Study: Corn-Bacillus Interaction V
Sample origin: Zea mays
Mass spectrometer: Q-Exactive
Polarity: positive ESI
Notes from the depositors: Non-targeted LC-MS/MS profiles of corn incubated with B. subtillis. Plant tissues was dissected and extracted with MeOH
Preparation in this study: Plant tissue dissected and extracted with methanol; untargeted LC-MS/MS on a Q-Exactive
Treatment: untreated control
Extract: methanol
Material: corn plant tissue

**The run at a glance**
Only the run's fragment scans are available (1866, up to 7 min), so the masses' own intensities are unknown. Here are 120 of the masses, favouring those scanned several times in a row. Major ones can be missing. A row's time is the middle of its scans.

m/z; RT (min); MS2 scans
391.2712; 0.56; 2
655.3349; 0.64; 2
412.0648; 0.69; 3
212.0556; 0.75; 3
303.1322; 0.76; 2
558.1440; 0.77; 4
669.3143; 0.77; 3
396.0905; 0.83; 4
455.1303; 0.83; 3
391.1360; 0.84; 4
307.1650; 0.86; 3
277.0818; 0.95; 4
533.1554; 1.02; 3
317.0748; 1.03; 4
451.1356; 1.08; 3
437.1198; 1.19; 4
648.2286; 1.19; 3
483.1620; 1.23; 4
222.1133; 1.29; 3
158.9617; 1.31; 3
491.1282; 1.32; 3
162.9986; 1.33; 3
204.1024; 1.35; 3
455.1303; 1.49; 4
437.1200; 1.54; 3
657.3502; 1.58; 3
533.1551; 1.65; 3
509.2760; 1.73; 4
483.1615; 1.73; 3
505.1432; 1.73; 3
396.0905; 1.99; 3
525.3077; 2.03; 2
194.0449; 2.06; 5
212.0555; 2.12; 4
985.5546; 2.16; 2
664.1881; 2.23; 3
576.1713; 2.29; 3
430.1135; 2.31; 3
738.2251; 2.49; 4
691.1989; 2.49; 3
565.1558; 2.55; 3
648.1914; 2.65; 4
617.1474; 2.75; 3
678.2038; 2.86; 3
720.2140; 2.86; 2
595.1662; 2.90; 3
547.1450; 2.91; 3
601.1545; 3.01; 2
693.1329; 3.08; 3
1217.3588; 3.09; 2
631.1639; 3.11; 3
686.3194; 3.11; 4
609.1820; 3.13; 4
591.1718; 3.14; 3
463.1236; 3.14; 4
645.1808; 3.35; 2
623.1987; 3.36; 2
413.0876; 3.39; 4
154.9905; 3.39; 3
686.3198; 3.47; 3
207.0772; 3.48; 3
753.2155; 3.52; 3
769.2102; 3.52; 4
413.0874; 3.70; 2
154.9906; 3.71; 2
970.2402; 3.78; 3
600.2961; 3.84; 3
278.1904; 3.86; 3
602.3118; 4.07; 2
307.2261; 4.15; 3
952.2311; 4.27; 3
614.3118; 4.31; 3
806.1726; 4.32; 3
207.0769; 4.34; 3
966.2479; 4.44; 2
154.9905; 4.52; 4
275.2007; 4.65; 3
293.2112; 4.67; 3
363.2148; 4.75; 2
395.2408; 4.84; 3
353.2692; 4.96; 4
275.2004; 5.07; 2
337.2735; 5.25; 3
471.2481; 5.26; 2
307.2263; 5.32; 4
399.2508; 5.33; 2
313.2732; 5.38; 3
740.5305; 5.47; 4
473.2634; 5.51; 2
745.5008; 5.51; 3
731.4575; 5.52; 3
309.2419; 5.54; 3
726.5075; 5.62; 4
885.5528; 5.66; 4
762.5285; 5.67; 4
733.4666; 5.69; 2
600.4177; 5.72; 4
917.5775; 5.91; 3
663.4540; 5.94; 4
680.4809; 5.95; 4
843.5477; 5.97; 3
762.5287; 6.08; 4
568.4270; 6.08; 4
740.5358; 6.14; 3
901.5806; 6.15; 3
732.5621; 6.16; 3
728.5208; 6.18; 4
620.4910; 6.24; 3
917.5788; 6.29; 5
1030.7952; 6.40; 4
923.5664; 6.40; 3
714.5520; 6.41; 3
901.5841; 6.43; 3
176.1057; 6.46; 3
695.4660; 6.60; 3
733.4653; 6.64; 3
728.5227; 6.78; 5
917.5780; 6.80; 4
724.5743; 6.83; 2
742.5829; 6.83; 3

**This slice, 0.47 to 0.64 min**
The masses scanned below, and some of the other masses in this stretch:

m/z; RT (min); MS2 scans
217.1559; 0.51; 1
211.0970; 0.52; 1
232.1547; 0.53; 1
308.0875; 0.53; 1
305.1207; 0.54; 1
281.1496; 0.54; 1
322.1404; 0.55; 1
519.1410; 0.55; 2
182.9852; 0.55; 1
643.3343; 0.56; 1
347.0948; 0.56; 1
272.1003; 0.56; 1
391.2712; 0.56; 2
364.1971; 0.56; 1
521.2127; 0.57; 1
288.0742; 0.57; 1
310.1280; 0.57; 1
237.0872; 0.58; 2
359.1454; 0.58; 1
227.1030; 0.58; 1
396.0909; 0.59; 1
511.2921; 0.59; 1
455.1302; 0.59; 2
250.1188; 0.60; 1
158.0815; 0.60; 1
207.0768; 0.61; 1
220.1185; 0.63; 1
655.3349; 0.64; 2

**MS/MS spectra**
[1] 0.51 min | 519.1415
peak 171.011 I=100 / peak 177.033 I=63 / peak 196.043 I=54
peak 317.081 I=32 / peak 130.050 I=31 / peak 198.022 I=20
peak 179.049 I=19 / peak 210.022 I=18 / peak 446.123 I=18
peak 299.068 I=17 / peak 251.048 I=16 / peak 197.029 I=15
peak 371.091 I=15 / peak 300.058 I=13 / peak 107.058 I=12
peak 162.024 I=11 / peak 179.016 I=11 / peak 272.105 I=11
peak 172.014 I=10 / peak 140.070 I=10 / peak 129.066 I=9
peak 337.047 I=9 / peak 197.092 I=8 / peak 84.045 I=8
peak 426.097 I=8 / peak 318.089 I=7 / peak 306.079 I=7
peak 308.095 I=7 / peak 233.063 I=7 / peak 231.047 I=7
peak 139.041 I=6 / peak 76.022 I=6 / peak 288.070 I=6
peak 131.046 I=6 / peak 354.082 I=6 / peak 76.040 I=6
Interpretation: Likely formula C19H26N4O11S ([M+H]+, ion C19H27N4O11S+).
Fragment ions: 76.022 = C2H6NS+ | 76.040 = C2H6NO2+ | 84.045 = C4H6NO+ | 129.066 = C5H9N2O2+ | 130.050 = C5H8NO3+ | 140.070 = C7H10NO2+ | 162.024 = C8H6N2S+• | 171.011 = C7H7O3S+ | 179.016 = C9H7O2S+ | 196.043 = C9H10NO2S+ | 197.029 = C5H9O8+ | 197.092 = C9H13N2O3+ | 198.022 = C8H8NO3S+ | 210.022 = C9H8NO3S+ | 233.063 = C13H13O2S+ | 288.070 = C15H14NO3S+ | 300.058 = C11H12N2O8+• | 317.081 = C12H17N2O6S+ | 318.089 = C18H12N3O3+ | 371.091 = C15H19N2O7S+ (loss of C4H8N2O4) | 426.097 = C17H20N3O8S+ (loss of C2H7NO3) | 446.123 = C17H24N3O9S+ (loss of C2H3NO2)

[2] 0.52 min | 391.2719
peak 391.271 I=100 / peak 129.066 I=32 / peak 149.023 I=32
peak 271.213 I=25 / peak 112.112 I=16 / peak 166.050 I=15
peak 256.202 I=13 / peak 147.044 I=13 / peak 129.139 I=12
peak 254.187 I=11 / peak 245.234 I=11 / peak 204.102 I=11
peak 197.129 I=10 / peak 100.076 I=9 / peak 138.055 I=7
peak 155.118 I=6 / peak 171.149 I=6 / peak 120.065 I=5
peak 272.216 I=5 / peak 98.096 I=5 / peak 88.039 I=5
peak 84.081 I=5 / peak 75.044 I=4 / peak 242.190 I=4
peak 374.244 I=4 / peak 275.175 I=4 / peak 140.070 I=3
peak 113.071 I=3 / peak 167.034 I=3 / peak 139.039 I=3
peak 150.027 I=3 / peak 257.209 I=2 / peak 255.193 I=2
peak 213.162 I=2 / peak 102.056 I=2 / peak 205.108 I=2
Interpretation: Best ion formula, uncertain: C21H35N4O3+.
Fragment ions: 75.044 = C3H7O2+ | 84.081 = C5H10N+ | 88.039 = C3H6NO2+ | 98.096 = C6H12N+ | 100.076 = C5H10NO+ | 112.112 = C7H14N+ | 113.071 = C5H9N2O+ | 120.065 = C4H10NO3+ | 129.066 = C5H9N2O2+ | 129.139 = C7H17N2+ | 138.055 = C7H8NO2+ | 139.039 = C7H7O3+ | 140.070 = C7H10NO2+ | 147.044 = C9H7O2+ | 149.023 = C8H5O3+ | 155.118 = C8H15N2O+ | 166.050 = C8H8NO3+ | 171.149 = C9H19N2O+ | 197.129 = C10H17N2O2+ (loss of C11H18N2O) | 204.102 = C12H14NO2+ (loss of C9H21N3O) | 242.190 = C17H24N+ (loss of C4H11N3O3) | 245.234 = C12H29N4O+ (loss of C9H6O2) | 254.187 = C13H24N3O2+ (loss of C8H11NO) | 256.202 = C13H26N3O2+ (loss of C8H9NO) | 271.213 = C13H27N4O2+ (loss of C8H8O) | 275.175 = C16H23N2O2+ (loss of C5H12N2O) | 374.244 = C21H32N3O3+ (loss of NH3) | 391.271 = precursor

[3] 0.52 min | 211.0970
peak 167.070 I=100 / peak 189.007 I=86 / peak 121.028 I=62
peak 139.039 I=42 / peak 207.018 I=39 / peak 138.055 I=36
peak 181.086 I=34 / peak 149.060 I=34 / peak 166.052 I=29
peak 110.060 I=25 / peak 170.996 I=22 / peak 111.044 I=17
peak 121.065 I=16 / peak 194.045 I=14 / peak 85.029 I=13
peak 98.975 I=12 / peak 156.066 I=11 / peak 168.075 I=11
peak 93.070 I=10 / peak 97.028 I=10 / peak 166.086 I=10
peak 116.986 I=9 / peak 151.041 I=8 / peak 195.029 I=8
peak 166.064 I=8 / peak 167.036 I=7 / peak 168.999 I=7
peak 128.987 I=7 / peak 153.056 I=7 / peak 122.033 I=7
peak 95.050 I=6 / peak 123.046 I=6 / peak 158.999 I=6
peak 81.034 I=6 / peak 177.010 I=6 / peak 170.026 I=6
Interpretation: Ion formula C11H15O4+; adduct and structure open.
Fragment ions: 81.034 = C5H5O+ (loss of C6H10O3) | 85.029 = C4H5O2+ (loss of C7H10O2) | 93.070 = C7H9+ (loss of C4H6O4) | 97.028 = C5H5O2+ (loss of C6H10O2) | 111.044 = C6H7O2+ (loss of C5H8O2) | 121.028 = C7H5O2+ (loss of C4H10O2) | 121.065 = C8H9O+ (loss of C3H6O3) | 139.039 = C7H7O3+ (loss of C4H8O) | 149.060 = C9H9O2+ (loss of C2H6O2) | 167.070 = C9H11O3+ (loss of C2H4O) | 181.086 = C10H13O3+ (loss of CH2O)

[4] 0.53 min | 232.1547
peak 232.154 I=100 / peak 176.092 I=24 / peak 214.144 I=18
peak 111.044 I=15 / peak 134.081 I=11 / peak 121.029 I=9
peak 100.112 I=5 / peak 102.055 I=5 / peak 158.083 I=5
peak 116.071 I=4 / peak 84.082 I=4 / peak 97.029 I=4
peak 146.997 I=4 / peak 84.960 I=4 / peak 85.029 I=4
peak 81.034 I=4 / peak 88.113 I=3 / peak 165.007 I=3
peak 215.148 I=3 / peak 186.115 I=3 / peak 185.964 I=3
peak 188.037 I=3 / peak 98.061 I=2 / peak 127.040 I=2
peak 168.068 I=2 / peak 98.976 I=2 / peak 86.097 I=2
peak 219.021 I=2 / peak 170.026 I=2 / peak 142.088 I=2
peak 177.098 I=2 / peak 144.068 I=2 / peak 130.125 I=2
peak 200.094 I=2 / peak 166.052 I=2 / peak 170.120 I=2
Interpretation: Ion formula C11H22NO4+; adduct and structure open.
Fragment ions: 81.034 = C5H5O+ | 84.082 = C5H10N+ (loss of C6H12O4) | 85.029 = C4H5O2+ (loss of C7H17NO2) | 86.097 = C5H12N+ (loss of C6H10O4) | 88.113 = C5H14N+ (loss of C6H8O4) | 97.029 = C5H5O2+ | 98.061 = C5H8NO+ (loss of C6H14O3) | 100.112 = C6H14N+ (loss of C5H8O4) | 102.055 = C4H8NO2+ (loss of C7H14O2) | 111.044 = C6H7O2+ | 116.071 = C5H10NO2+ (loss of C6H12O2) | 121.029 = C7H5O2+ | 134.081 = C5H12NO3+ (loss of C6H10O) | 176.092 = C7H14NO4+ (loss of C4H8) | 214.144 = C11H20NO3+ (loss of H2O) | 232.154 = precursor

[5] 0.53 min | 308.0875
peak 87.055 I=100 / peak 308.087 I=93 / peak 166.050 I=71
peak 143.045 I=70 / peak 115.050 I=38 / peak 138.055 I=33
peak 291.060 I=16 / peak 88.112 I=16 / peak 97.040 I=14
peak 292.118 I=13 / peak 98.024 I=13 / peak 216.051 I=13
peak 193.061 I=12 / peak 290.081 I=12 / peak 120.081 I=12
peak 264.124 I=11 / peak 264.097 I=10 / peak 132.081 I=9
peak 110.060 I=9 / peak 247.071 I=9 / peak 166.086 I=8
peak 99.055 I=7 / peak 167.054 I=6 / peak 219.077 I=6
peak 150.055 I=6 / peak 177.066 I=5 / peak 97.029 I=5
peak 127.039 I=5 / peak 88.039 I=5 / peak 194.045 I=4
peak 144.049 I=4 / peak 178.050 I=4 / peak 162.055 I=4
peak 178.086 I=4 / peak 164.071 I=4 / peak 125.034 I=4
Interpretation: Ion formula C13H14N3O6+; adduct and structure open.
Fragment ions: 87.055 = C3H7N2O+ | 88.039 = C3H6NO2+ | 97.029 = C5H5O2+ | 97.040 = C4H5N2O+ | 98.024 = C4H4NO2+ | 99.055 = C4H7N2O+ | 110.060 = C6H8NO+ (loss of C7H6N2O5) | 115.050 = C4H7N2O2+ (loss of C9H7NO4) | 120.081 = C8H10N+ (loss of C5H4N2O6) | 127.039 = C6H7O3+ (loss of C7H7N3O3) | 132.081 = C9H10N+ (loss of C4H4N2O6) | 138.055 = C7H8NO2+ (loss of C6H6N2O4) | 143.045 = C5H7N2O3+ (loss of C8H7NO3) | 150.055 = C8H8NO2+ (loss of C5H6N2O4) | 166.050 = C8H8NO3+ (loss of C5H6N2O3) | 166.086 = C9H12NO2+ (loss of C4H2N2O4) | 177.066 = C9H9N2O2+ (loss of C4H5NO4) | 178.050 = C9H8NO3+ (loss of C4H6N2O3) | 193.061 = C9H9N2O3+ (loss of C4H5NO3) | 194.045 = C9H8NO4+ (loss of C4H6N2O2) | 216.051 = C8H10NO6+ (loss of C5H4N2) | 219.077 = C11H11N2O3+ (loss of C2H3NO3) | 247.071 = C12H11N2O4+ (loss of CH3NO2) | 264.097 = C12H14N3O4+ (loss of CO2) | 291.060 = C13H11N2O6+ (loss of NH3) | 308.087 = precursor

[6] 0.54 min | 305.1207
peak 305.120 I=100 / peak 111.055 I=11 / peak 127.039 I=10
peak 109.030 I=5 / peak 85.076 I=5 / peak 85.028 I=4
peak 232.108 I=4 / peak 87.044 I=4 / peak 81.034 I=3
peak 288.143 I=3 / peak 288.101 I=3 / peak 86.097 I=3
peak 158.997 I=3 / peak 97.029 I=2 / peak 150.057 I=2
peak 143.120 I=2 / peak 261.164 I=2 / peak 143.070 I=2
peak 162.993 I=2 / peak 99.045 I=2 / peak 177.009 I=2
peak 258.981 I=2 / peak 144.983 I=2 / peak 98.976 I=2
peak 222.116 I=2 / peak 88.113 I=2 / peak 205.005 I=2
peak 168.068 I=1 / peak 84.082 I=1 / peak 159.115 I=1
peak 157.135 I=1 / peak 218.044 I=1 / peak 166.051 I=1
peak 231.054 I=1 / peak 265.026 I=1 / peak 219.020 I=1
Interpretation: Fragments with one fitting formula: 127.039 C6H7O3+, 111.055 C5H7N2O+, 97.029 C5H5O2+, 88.113 C5H14N+, 87.044 C4H7O2+, 86.097 C5H12N+, 85.076 C4H9N2+, 85.028 C4H5O2+, 81.034 C5H5O+.

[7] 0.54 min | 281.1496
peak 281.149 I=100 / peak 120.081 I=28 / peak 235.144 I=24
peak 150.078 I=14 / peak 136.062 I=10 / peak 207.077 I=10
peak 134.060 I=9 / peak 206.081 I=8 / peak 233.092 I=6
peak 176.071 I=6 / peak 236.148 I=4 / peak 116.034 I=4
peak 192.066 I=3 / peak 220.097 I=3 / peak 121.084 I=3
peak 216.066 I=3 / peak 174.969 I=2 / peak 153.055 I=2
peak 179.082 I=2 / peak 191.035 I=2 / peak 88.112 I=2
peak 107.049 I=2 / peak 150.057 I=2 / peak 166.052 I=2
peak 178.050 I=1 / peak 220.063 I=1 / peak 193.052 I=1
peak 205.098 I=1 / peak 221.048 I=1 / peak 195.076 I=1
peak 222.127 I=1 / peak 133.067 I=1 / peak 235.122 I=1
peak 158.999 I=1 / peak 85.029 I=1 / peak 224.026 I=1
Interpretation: Likely formula C14H20N2O4 ([M+H]+, ion C14H21N2O4+). A better scan would help confirm this.
Fragment ions: 88.112 = C5H14N+ (loss of C9H7NO4) | 107.049 = C7H7O+ (loss of C7H14N2O3) | 116.034 = C4H6NO3+ (loss of C10H15NO) | 120.081 = C8H10N+ (loss of C6H11NO4) | 134.060 = C8H8NO+ (loss of C6H13NO3) | 153.055 = C8H9O3+ (loss of C6H12N2O) | 176.071 = C10H10NO2+ (loss of C4H11NO2) | 178.050 = C9H8NO3+ (loss of C5H13NO) | 179.082 = C9H11N2O2+ (loss of C5H10O2) | 192.066 = C10H10NO3+ (loss of C4H11NO) | 195.076 = C9H11N2O3+ (loss of C5H10O) | 205.098 = C11H13N2O2+ (loss of C3H8O2) | 206.081 = C11H12NO3+ (loss of C3H9NO) | 207.077 = C10H11N2O3+ (loss of C4H10O) | 220.097 = C12H14NO3+ (loss of C2H7NO) | 233.092 = C12H13N2O3+ | 235.144 = C13H19N2O2+ (loss of CH2O2) | 281.149 = precursor

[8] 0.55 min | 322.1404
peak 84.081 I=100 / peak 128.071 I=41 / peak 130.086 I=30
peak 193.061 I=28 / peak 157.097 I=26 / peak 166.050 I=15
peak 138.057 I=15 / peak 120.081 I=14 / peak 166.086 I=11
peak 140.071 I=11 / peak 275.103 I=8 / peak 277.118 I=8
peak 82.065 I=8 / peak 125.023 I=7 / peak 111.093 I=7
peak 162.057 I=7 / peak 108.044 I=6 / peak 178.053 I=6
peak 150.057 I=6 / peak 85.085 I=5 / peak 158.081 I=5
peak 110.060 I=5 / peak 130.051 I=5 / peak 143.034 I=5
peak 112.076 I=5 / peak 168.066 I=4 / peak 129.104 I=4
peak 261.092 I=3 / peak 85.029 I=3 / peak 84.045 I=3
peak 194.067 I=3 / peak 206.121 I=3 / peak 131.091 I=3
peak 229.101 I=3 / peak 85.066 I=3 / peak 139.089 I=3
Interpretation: Best ion formula, uncertain: C15H20N3O5+.
Fragment ions: 82.065 = C5H8N+ | 84.081 = C5H10N+ | 108.044 = C6H6NO+ | 110.060 = C6H8NO+ | 112.076 = C6H10NO+ | 120.081 = C8H10N+ | 125.023 = C6H5O3+ (loss of C9H15N3O2) | 128.071 = C6H10NO2+ (loss of C9H10N2O3) | 130.051 = C5H8NO3+ (loss of C10H12N2O2) | 130.086 = C6H12NO2+ (loss of C9H8N2O3) | 140.071 = C7H10NO2+ (loss of C8H10N2O3) | 143.034 = C6H7O4+ (loss of C9H13N3O) | 157.097 = C7H13N2O2+ (loss of C8H7NO3) | 158.081 = C7H12NO3+ (loss of C8H8N2O2) | 166.050 = C8H8NO3+ (loss of C7H12N2O2) | 166.086 = C9H12NO2+ (loss of C6H8N2O3) | 193.061 = C9H9N2O3+ (loss of C6H11NO2) | 275.103 = C14H15N2O4+ (loss of CH5NO) | 277.118 = C14H17N2O4+ (loss of CH3NO)

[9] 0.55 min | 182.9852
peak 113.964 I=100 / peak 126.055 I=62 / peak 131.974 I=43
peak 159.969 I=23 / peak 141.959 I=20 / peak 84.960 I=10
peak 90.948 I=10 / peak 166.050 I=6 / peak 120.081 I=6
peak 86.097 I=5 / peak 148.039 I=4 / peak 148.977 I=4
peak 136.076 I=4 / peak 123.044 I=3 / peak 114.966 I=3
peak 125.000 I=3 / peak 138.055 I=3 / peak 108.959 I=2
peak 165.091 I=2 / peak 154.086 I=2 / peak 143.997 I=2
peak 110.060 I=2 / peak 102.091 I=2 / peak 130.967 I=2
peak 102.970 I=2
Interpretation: Likely inorganic or metal-containing ion.

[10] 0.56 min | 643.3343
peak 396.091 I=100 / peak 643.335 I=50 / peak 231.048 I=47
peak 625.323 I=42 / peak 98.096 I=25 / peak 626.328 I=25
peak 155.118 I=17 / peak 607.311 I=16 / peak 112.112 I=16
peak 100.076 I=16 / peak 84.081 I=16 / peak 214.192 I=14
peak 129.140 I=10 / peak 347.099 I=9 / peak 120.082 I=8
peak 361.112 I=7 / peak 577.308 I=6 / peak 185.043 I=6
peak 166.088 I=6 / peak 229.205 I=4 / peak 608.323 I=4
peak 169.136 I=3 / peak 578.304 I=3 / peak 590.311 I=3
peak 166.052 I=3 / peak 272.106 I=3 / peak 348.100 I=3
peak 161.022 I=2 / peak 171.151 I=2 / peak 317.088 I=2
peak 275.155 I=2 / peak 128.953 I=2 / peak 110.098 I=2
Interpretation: Best ion formula, uncertain: C33H47N4O9+.
Fragment ions: 84.081 = C5H10N+ | 98.096 = C6H12N+ | 100.076 = C5H10NO+ | 112.112 = C7H14N+ | 155.118 = C8H15N2O+ | 214.192 = C11H24N3O+ | 231.048 = C7H9N3O6+• | 347.099 = C15H15N4O6+ | 396.091 = C15H16N4O9+• | 607.311 = C33H43N4O7+ (loss of 2 H2O) | 625.323 = C33H45N4O8+ (loss of H2O) | 626.328 = C33H46N4O8+• | 643.335 = precursor

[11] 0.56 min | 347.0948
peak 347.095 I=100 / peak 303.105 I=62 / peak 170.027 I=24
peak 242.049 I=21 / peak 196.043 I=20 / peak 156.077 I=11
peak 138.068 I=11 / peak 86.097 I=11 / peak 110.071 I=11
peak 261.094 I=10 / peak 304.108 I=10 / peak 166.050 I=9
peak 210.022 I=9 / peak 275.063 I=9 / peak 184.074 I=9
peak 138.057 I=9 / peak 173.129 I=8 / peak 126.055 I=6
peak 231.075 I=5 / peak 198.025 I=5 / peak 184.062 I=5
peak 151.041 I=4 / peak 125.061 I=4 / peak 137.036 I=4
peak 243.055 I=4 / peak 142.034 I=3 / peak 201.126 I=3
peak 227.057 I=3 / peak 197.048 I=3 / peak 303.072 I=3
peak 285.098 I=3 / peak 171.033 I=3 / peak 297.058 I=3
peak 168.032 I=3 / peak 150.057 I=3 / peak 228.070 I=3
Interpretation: Neutral losses: CO2 to 303.105, C3H2O3 to 261.094. Fragments with one fitting formula: 126.055 C6H8NO2+, 110.071 C5H8N3+, 86.097 C5H12N+.

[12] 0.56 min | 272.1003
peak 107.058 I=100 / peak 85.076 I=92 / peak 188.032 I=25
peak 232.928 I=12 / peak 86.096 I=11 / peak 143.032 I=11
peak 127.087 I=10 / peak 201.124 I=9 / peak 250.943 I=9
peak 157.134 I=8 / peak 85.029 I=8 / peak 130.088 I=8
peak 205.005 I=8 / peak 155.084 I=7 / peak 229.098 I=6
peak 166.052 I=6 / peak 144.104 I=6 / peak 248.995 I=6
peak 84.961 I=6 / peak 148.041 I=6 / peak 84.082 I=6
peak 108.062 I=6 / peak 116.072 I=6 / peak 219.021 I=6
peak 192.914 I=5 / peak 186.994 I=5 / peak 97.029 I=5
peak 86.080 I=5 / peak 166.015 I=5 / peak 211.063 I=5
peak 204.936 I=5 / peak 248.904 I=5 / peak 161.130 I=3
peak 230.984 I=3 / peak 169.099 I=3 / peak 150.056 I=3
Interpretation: Best ion formula, uncertain: C12H15N3NaO3+.
Fragment ions: 85.029 = C4H5O2+ (loss of C8H10N3NaO) | 85.076 = C4H9N2+ (loss of C8H6NNaO3) | 86.096 = C5H12N+ (loss of C7H3N2NaO3) | 97.029 = C5H5O2+ (loss of C7H10N3NaO) | 107.058 = C4H8N2Na+ (loss of C8H7NO3) | 127.087 = C6H11N2O+ (loss of C6H4NNaO2) | 143.032 = C4H5N3O3+• | 188.032 = C8H7NNaO3+ (loss of C4H8N2)

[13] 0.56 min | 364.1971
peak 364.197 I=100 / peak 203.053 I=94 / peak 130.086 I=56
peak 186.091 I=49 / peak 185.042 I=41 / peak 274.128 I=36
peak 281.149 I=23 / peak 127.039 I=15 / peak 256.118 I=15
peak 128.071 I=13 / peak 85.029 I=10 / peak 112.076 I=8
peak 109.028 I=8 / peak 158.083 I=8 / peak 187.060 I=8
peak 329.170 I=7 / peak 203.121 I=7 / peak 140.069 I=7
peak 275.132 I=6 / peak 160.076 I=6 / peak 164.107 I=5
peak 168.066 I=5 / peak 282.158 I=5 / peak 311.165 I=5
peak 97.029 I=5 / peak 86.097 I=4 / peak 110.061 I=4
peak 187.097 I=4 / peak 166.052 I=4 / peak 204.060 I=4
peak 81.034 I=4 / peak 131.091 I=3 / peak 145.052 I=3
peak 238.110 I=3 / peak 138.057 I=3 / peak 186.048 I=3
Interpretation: Fragments with one fitting formula: 164.107 C10H14NO+, 130.086 C6H12NO2+, 127.039 C6H7O3+, 112.076 C6H10NO+, 109.028 C6H5O2+, 85.029 C4H5O2+.

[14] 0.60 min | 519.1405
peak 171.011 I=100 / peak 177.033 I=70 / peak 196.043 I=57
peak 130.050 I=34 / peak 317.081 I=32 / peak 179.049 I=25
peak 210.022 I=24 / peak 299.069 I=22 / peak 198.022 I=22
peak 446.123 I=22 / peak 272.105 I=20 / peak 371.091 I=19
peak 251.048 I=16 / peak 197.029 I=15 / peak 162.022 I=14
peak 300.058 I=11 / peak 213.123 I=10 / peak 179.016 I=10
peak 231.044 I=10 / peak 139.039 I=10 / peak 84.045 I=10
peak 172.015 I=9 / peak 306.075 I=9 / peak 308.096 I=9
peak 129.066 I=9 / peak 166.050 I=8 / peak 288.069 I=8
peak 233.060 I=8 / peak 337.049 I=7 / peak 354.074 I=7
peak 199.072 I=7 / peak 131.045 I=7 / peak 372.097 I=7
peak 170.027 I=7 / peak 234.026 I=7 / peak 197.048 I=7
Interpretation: Likely formula C19H26N4O11S ([M+H]+, ion C19H27N4O11S+).
Fragment ions: 84.045 = C4H6NO+ | 129.066 = C5H9N2O2+ | 130.050 = C5H8NO3+ | 131.045 = C4H7N2O3+ | 139.039 = C7H7O3+ | 162.022 = C5H8NO3S+ | 166.050 = C8H8NO3+ | 170.027 = C7H8NO2S+ | 171.011 = C7H7O3S+ | 179.016 = C9H7O2S+ | 196.043 = C9H10NO2S+ | 197.029 = C5H9O8+ | 198.022 = C8H8NO3S+ | 199.072 = C8H11N2O4+ | 210.022 = C9H8NO3S+ | 213.123 = C10H17N2O3+ | 272.105 = C11H18N3O3S+ | 288.069 = C15H14NO3S+ | 299.069 = C12H15N2O5S+ | 300.058 = C11H12N2O8+• | 308.096 = C15H18NO4S+ | 317.081 = C12H17N2O6S+ | 337.049 = C14H13N2O6S+ (loss of C5H14N2O5) | 354.074 = C14H16N3O6S+ (loss of C5H11NO5) | 371.091 = C15H19N2O7S+ (loss of C4H8N2O4) | 446.123 = C17H24N3O9S+ (loss of C2H3NO2)

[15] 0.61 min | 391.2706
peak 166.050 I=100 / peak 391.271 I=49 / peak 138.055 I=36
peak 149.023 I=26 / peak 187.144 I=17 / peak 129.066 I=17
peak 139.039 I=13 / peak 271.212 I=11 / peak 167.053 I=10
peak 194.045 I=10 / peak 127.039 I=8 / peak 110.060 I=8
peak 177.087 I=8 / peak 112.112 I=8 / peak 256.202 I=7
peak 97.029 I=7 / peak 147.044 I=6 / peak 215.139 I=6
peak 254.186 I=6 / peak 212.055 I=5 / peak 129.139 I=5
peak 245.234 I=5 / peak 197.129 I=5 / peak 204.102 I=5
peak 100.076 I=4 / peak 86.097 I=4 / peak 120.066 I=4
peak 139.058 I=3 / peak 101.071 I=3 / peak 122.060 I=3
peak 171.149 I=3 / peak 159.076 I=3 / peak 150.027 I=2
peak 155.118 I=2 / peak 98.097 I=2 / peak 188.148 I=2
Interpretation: Best ion formula, uncertain: C21H35N4O3+.
Fragment ions: 86.097 = C5H12N+ | 97.029 = C5H5O2+ | 100.076 = C5H10NO+ | 110.060 = C6H8NO+ | 112.112 = C7H14N+ | 127.039 = C6H7O3+ | 129.066 = C5H9N2O2+ | 129.139 = C7H17N2+ | 138.055 = C7H8NO2+ | 139.039 = C7H7O3+ | 147.044 = C9H7O2+ | 149.023 = C8H5O3+ | 166.050 = C8H8NO3+ | 187.144 = C9H19N2O2+ | 197.129 = C10H17N2O2+ (loss of C11H18N2O) | 204.102 = C12H14NO2+ (loss of C9H21N3O) | 215.139 = C10H19N2O3+ (loss of C11H16N2) | 245.234 = C12H29N4O+ (loss of C9H6O2) | 254.186 = C13H24N3O2+ (loss of C8H11NO) | 256.202 = C13H26N3O2+ (loss of C8H9NO) | 271.212 = C13H27N4O2+ (loss of C8H8O) | 391.271 = precursor

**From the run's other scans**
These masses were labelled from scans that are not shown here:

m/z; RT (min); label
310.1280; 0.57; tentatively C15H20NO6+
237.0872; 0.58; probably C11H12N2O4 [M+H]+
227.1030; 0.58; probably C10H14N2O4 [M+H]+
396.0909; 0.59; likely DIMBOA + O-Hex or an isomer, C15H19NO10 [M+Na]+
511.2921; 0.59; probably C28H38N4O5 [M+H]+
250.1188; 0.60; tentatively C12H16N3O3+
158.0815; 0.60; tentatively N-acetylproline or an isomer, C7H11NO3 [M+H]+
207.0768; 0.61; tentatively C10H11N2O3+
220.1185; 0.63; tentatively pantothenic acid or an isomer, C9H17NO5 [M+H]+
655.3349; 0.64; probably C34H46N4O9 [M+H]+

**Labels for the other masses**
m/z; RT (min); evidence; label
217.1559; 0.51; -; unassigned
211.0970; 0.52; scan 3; C11H15O4+
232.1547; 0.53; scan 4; C11H22NO4+
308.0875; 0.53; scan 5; C13H14N3O6+
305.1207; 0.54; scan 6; unassigned
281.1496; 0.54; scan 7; probably C14H20N2O4 [M+H]+
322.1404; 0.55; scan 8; tentatively C15H20N3O5+
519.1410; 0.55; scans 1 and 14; probably C19H26N4O11S [M+H]+
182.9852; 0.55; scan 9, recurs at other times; probably an inorganic or metal-containing ion (perhaps background, or a peak's tail)
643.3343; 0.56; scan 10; tentatively C33H47N4O9+
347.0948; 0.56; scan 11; unassigned
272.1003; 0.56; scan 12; tentatively C12H15N3NaO3+
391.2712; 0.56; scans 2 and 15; tentatively C21H35N4O3+
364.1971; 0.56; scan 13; unassigned
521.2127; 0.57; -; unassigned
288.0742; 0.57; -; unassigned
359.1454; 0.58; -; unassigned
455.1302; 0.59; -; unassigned